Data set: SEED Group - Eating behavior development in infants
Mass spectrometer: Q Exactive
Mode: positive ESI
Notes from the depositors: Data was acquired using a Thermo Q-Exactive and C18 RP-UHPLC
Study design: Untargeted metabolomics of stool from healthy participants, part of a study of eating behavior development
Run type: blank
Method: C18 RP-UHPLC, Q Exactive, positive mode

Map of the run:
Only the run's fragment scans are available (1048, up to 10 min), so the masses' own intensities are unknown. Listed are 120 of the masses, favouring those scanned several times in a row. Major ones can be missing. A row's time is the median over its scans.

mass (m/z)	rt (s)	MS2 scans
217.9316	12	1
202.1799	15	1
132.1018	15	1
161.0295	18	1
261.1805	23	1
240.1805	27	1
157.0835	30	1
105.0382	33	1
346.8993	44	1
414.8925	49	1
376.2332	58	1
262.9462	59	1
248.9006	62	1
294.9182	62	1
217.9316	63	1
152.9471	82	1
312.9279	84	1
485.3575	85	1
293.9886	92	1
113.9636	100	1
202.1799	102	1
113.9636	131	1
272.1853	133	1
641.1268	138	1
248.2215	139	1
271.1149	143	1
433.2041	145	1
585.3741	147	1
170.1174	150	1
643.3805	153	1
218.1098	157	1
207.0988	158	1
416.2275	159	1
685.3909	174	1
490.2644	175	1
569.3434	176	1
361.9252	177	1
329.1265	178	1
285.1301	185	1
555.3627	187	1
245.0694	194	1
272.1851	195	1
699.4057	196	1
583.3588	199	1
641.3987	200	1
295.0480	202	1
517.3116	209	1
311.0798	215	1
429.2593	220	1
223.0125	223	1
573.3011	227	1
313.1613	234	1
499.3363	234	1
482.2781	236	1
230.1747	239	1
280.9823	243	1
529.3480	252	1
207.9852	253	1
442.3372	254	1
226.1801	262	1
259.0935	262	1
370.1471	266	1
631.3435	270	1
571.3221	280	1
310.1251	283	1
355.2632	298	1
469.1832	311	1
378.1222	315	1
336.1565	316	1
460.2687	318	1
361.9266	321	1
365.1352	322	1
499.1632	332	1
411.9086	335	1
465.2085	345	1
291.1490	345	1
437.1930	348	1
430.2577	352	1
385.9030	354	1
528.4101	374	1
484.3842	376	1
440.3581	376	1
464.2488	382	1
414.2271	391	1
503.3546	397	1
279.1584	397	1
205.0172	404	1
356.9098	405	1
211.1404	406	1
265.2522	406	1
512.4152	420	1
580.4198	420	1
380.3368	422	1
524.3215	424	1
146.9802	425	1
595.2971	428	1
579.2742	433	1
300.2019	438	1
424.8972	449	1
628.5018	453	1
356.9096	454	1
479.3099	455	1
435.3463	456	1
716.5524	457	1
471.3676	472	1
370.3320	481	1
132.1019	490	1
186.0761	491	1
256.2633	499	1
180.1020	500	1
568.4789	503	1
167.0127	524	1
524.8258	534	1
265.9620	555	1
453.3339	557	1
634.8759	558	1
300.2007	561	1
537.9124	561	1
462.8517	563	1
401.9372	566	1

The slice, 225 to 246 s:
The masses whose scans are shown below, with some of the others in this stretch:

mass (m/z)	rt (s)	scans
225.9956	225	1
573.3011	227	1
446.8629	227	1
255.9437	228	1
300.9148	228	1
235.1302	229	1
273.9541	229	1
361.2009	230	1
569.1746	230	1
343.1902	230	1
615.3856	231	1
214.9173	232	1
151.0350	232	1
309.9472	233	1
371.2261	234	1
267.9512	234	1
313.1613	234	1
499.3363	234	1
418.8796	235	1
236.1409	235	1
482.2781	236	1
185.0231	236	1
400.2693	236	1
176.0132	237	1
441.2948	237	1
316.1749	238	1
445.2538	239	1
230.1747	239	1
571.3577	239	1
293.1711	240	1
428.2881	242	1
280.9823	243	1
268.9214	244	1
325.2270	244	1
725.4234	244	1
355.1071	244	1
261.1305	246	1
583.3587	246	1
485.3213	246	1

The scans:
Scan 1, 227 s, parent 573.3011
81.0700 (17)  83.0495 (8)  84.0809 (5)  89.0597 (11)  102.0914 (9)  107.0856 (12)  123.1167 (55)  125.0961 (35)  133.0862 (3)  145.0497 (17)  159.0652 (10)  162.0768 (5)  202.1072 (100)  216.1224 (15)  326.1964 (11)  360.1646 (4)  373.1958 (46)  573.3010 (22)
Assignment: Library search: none. Formula candidates: C27H45N2O11+ 0.27. By mass alone: 125.0961 C8H13O+, 123.1167 C9H15+, 107.0856 C8H11+, 89.0597 C4H9O2+, 81.0700 C6H9+.

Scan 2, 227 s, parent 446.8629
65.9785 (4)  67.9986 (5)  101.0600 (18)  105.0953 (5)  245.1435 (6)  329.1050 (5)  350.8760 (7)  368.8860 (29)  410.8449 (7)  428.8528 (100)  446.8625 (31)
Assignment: Reads as inorganic or metal-containing ion. Confidence 0.80.

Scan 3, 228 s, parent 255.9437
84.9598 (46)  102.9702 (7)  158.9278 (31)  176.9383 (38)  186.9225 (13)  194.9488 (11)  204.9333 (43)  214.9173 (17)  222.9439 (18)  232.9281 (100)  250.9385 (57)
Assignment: Reads as inorganic or metal-containing ion. Confidence 0.80.

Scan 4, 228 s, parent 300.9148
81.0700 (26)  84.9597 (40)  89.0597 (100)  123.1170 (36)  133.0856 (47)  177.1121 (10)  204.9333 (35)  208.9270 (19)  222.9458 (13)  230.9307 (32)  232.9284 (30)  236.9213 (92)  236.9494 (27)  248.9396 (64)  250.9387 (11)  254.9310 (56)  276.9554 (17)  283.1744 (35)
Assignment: Reads as inorganic or metal-containing ion. Confidence 0.80.

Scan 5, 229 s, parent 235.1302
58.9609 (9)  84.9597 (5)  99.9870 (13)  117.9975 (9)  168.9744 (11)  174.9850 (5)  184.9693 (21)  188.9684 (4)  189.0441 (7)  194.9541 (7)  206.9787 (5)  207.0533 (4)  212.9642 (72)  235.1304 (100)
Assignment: Tentative composition C12H20NaO3+. A better scan would help confirm this.

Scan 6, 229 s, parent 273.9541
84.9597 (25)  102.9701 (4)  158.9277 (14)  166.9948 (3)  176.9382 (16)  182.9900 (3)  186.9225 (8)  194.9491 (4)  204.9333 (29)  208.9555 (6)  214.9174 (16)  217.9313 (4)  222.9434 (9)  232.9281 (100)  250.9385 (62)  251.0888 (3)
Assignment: Reads as inorganic or metal-containing ion. Confidence 0.80.

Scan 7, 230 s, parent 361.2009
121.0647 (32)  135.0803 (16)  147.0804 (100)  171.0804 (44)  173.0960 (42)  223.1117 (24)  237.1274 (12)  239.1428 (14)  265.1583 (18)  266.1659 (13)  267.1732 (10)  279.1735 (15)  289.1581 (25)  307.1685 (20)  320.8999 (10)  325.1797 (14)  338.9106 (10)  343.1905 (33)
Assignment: Ion C21H29O5+, likely [M+H]+ of C21H28O5; structure open. Confidence 1.00. Class: Steroids and steroid derivatives.
Chance of each structure for C21H28O5 [M+H]+:
- prednisolone, CC12C=CC(=O)C=C1CCC1C2C(O)CC2(C)C1CCC2(O)C(=O)CO (23%)
- CC12C=CC(=O)C=C1C(O)CC1C2CCC2(C)C1CCC2(O)C(=O)CO (4%)
- CC12C=CC(=O)C=C1CCC1C2CCC2(C)C(O)(C(=O)CO)CCC12O (3%)
- other (70%)

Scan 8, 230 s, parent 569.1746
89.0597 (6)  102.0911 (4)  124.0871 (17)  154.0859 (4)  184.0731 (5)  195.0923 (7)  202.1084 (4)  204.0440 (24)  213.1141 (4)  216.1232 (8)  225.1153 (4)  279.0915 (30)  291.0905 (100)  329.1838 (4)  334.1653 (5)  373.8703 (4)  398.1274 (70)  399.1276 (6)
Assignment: Ion C25H29N8O4S2+, likely [M+H]+ of C25H28N8O4S2; structure open. Confidence 0.93. Class: Benzene and substituted derivatives.
Chance of each structure for C25H28N8O4S2 [M+H]+:
- Cc1cc(C)nc(NS(=O)(=O)c2ccc(NCNc3ccc(S(=O)(=O)Nc4nc(C)cc(C)n4)cc3)cc2)n1 (in silico) (19%)
- Cc1cc(NS(=O)(=O)c2ccc(NCNc3ccc(S(=O)(=O)Nc4cc(C)nc(C)n4)cc3)cc2)nc(C)n1 (in silico) (3%)
- other (78%)

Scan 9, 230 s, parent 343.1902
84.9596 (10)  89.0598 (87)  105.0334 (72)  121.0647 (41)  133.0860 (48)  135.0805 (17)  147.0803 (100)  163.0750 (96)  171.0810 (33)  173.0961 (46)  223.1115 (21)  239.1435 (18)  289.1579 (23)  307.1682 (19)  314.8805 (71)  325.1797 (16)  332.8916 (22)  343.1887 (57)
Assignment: Appears at about the same time as scan 7, and together they fit one molecule, C21H28O5, as [M+H]+ there and [M+H-H2O]+ here. The ion is then C21H27O4+.
Chance of each structure:
- CC12C=CC(=O)C=C1C=CC1C2CCC2(C)C1CCC2(O)C(=O)CO as [M+H]+ (13%)
- prednisolone, CC12C=CC(=O)C=C1CCC1C2C(O)CC2(C)C1CCC2(O)C(=O)CO as [M+H-H2O]+ (7%)
- CC12C=CC(=O)C=C1CCC1C2C(O)CC2(C)C1CCC21OCC1=O as [M+H]+ (5%)
- CC12C=CC(=O)C=C1CCC1C2C(O)CC2(C)C(C(=O)CO)=CCC12 as [M+H]+ (4%)
- other (71%)

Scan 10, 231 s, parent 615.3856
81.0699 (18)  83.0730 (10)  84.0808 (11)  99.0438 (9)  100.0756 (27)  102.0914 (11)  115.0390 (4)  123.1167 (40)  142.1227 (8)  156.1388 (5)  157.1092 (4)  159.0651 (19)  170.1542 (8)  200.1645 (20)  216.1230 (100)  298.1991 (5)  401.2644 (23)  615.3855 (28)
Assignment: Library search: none. Formula candidates: C31H55N2O10+ 0.22. By mass alone: 123.1167 C9H15+, 102.0914 C5H12NO+, 100.0756 C5H10NO+, 84.0808 C5H10N+, 81.0699 C6H9+.

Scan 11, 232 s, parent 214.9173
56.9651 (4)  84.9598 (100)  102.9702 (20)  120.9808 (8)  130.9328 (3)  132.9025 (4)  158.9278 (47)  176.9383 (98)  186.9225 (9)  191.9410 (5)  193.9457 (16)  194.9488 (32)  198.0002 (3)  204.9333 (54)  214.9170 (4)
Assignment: Reads as inorganic or metal-containing ion. Confidence 0.80.

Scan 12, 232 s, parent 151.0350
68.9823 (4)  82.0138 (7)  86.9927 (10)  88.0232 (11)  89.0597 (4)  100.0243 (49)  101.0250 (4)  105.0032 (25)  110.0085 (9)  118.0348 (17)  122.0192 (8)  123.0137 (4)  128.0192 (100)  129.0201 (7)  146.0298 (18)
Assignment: Probably not a sample metabolite as such: magnesium adduct ion, MgC5H7N2O2+. A better scan would help confirm this. Confidence 0.77.

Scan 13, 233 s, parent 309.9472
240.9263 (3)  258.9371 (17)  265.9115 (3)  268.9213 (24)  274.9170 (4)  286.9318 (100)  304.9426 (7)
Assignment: Reads as inorganic or metal-containing ion. Confidence 0.80.

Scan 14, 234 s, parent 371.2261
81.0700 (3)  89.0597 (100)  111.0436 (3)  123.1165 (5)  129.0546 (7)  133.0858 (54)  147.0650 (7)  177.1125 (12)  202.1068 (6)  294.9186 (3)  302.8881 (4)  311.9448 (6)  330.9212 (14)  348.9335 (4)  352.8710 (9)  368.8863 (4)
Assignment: [M+H]+ of C16H34O9, probably Octaethylene glycol, OCCOCCOCCOCCOCCOCCOCCOCCO. Confidence 0.87. Class: Organooxygen compounds.
Chance of each structure for C16H34O9 [M+H]+:
- Octaethylene glycol, OCCOCCOCCOCCOCCOCCOCCOCCO (87%)
- other (13%)

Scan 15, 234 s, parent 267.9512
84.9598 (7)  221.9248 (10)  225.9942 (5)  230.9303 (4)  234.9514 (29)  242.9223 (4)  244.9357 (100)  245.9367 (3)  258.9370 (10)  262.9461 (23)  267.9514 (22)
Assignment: Reads as inorganic or metal-containing ion. Confidence 0.80.

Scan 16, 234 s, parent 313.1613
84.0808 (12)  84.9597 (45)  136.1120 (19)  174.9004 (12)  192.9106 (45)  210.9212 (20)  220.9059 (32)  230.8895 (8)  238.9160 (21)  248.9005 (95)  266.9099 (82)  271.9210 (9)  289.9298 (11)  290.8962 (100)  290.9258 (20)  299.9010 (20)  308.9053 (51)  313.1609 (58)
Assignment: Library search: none. No confident formula. By mass alone: 84.0808 C5H10N+.

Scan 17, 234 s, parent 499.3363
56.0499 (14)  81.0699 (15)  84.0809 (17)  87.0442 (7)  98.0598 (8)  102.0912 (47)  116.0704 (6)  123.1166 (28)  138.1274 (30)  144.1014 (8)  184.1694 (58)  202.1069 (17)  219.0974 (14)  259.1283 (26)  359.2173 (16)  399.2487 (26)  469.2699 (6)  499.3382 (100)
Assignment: Tentative composition C26H47N2O7+. Confidence 0.51.

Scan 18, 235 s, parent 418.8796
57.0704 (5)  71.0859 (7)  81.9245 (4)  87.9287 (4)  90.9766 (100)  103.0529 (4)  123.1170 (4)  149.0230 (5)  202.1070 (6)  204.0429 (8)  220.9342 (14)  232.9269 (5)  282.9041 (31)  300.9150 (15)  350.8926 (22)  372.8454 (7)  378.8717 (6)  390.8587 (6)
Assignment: Reads as inorganic or metal-containing ion. Confidence 0.80.

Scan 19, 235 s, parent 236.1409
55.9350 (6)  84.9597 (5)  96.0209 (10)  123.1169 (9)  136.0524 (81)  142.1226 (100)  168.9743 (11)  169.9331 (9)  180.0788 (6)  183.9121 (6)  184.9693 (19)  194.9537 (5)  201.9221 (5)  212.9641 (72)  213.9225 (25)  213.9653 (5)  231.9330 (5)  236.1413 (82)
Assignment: Tentative composition C11H23ClNO2+. A better scan would help confirm this. Confidence 0.71.
Chance of each structure for C11H22ClNO2 [M+H]+:
- CC1(C)CC(O)CC(C)(C)N1OCCCl (in silico) (12%)
- other (88%)

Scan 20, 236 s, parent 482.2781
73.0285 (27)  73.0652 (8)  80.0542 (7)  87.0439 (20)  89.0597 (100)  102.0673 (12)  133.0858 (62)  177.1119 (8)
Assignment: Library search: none. Formula candidates: C22H44NO8S+ 0.28. By mass alone: 89.0597 C4H9O2+, 87.0439 C4H7O2+, 73.0652 C4H9O+, 73.0285 C3H5O2+.

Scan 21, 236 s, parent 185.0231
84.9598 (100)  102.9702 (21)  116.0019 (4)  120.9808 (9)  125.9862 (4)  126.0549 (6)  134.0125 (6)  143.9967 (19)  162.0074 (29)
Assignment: Probably not a sample metabolite as such: calcium adduct ion, CaC5H9N2O3+. Confidence 0.93.

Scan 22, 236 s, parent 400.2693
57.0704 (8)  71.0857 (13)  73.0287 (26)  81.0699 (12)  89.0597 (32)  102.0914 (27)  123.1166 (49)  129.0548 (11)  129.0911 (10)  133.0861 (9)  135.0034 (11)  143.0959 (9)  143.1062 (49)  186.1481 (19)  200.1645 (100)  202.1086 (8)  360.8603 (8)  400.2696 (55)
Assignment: Tentative composition C21H38NO6+. Confidence 0.58.

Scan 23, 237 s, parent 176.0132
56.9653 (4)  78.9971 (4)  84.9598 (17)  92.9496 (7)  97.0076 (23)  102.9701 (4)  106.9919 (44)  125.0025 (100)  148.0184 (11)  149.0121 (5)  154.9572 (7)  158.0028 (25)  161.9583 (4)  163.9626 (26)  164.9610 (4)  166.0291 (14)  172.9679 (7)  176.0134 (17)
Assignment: Probably not a sample metabolite as such: calcium adduct ion, CaC6H6N3O+. Confidence 0.83.

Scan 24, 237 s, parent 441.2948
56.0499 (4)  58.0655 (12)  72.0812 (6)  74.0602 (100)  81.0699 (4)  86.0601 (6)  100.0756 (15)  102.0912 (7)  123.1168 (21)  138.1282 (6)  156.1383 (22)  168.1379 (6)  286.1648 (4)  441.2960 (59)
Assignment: Ion C23H41N2O6+, likely [M+H]+ of C23H40N2O6; structure open. Confidence 0.89.
Chance of each structure for C23H40N2O6 [M+H]+:
- CC1(C)CC(OC(=O)C2CC2C(=O)OC2CC(C)(C)N(O)C(C)(C)C2)CC(C)(C)N1O (11%)
- other (89%)

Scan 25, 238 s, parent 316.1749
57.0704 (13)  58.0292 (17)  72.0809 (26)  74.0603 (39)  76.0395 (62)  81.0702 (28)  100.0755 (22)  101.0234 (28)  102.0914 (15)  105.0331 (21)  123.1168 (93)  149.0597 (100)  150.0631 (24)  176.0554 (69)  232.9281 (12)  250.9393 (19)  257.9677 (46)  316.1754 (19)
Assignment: Ion C15H26NO6+, likely [M+H]+ of C15H25NO6; structure open. Confidence 0.75.

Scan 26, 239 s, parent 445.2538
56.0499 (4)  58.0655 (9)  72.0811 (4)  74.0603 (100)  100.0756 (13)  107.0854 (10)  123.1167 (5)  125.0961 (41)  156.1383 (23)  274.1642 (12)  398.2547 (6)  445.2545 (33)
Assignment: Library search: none. Formula candidates: C21H37N2O8+ 0.48. By mass alone: 156.1383 C9H18NO+, 125.0961 C8H13O+, 107.0854 C8H11+, 74.0603 C3H8NO+, 58.0655 C3H8N+.

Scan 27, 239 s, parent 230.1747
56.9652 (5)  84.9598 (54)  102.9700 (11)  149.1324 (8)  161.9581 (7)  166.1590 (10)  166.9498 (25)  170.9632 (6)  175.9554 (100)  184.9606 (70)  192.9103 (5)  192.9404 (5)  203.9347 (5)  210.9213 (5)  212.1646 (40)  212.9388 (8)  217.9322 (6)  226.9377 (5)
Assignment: Tentative composition C12H24NO3+. Some main peaks are unassigned, so the spectrum may be mixed.

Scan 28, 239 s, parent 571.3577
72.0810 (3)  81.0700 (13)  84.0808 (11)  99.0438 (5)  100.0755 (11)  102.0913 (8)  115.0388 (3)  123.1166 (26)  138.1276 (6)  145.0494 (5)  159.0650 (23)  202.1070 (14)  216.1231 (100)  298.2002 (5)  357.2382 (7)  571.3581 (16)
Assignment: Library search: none. Formula candidates: C29H51N2O9+ 0.26. By mass alone: 138.1276 C9H16N+, 123.1166 C9H15+, 84.0808 C5H10N+, 81.0700 C6H9+.

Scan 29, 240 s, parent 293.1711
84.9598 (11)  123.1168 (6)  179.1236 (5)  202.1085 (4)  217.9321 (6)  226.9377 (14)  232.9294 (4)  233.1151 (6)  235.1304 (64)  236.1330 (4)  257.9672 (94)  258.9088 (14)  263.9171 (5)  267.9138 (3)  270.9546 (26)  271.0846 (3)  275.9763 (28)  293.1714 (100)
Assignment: Tentative composition C15H26NaO4+. A better scan would help confirm this. Some main peaks are unassigned, so the spectrum may be mixed.

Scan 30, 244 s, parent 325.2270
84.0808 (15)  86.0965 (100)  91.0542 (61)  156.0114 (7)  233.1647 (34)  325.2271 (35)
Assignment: C21H29N2O, seen as [M]+. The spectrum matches Denatonium, CC[N+](CC)(CC(=O)Nc1c(C)cccc1C)Cc1ccccc1 (MSI level 2).

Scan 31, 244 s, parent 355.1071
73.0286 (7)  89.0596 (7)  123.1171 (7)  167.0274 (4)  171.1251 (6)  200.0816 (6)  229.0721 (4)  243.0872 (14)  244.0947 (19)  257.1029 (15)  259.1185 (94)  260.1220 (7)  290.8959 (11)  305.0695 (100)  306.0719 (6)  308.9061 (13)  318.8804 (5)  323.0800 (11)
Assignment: Ion C14H19N4O5S+, likely [M+H]+ of C14H18N4O5S; structure open. Confidence 0.95.

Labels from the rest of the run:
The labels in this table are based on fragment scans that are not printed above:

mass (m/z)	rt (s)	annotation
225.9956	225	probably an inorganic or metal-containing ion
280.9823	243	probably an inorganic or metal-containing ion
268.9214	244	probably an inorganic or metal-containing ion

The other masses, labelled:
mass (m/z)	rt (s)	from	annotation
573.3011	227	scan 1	no label
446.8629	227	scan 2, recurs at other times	probably an inorganic or metal-containing ion (perhaps background, or a peak's tail)
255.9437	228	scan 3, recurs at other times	probably an inorganic or metal-containing ion (perhaps background, or a peak's tail)
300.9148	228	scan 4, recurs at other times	probably an inorganic or metal-containing ion (perhaps background, or a peak's tail)
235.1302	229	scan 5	tentatively C12H20NaO3+
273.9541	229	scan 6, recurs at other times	probably an inorganic or metal-containing ion (perhaps background, or a peak's tail)
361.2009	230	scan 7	probably C21H28O5 [M+H]+
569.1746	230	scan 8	probably C25H28N8O4S2 [M+H]+
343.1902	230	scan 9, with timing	probably [M+H-H2O]+ of the molecule that gives 361.2009 (C21H28O5)
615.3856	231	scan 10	no label
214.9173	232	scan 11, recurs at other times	probably an inorganic or metal-containing ion (perhaps background, or a peak's tail)
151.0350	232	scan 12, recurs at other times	probably a magnesium adduct ion (perhaps background, or a peak's tail)
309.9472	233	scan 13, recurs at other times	probably an inorganic or metal-containing ion (perhaps background, or a peak's tail)
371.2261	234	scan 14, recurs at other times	likely Octaethylene glycol, C16H34O9 [M+H]+, usually a lab contaminant (perhaps background, or a peak's tail)
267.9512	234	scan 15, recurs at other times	probably an inorganic or metal-containing ion (perhaps background, or a peak's tail)
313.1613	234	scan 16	no label
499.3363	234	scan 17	tentatively C26H47N2O7+
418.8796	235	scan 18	probably an inorganic or metal-containing ion
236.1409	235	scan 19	tentatively C11H23ClNO2+
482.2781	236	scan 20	no label
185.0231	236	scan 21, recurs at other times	probably a calcium adduct ion (perhaps background, or a peak's tail)
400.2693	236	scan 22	tentatively C21H38NO6+
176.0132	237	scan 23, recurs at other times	probably a calcium adduct ion (perhaps background, or a peak's tail)
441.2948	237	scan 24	probably C23H40N2O6 [M+H]+
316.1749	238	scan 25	probably C15H25NO6 [M+H]+
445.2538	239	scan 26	no label
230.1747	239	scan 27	tentatively C12H24NO3+ (the spectrum may be mixed)
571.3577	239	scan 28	no label
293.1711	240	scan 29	tentatively C15H26NaO4+ (the spectrum may be mixed)
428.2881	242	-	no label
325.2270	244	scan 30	putatively Denatonium, C21H29N2O [M]+, usually a lab contaminant
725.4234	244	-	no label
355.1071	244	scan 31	probably C14H18N4O5S [M+H]+
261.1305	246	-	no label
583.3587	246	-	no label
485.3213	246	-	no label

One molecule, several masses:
- At 230 s, 2 masses probably come from one molecule, C21H28O5: 361.2009 [M+H]+ and 343.1902 [M+H-H2O]+.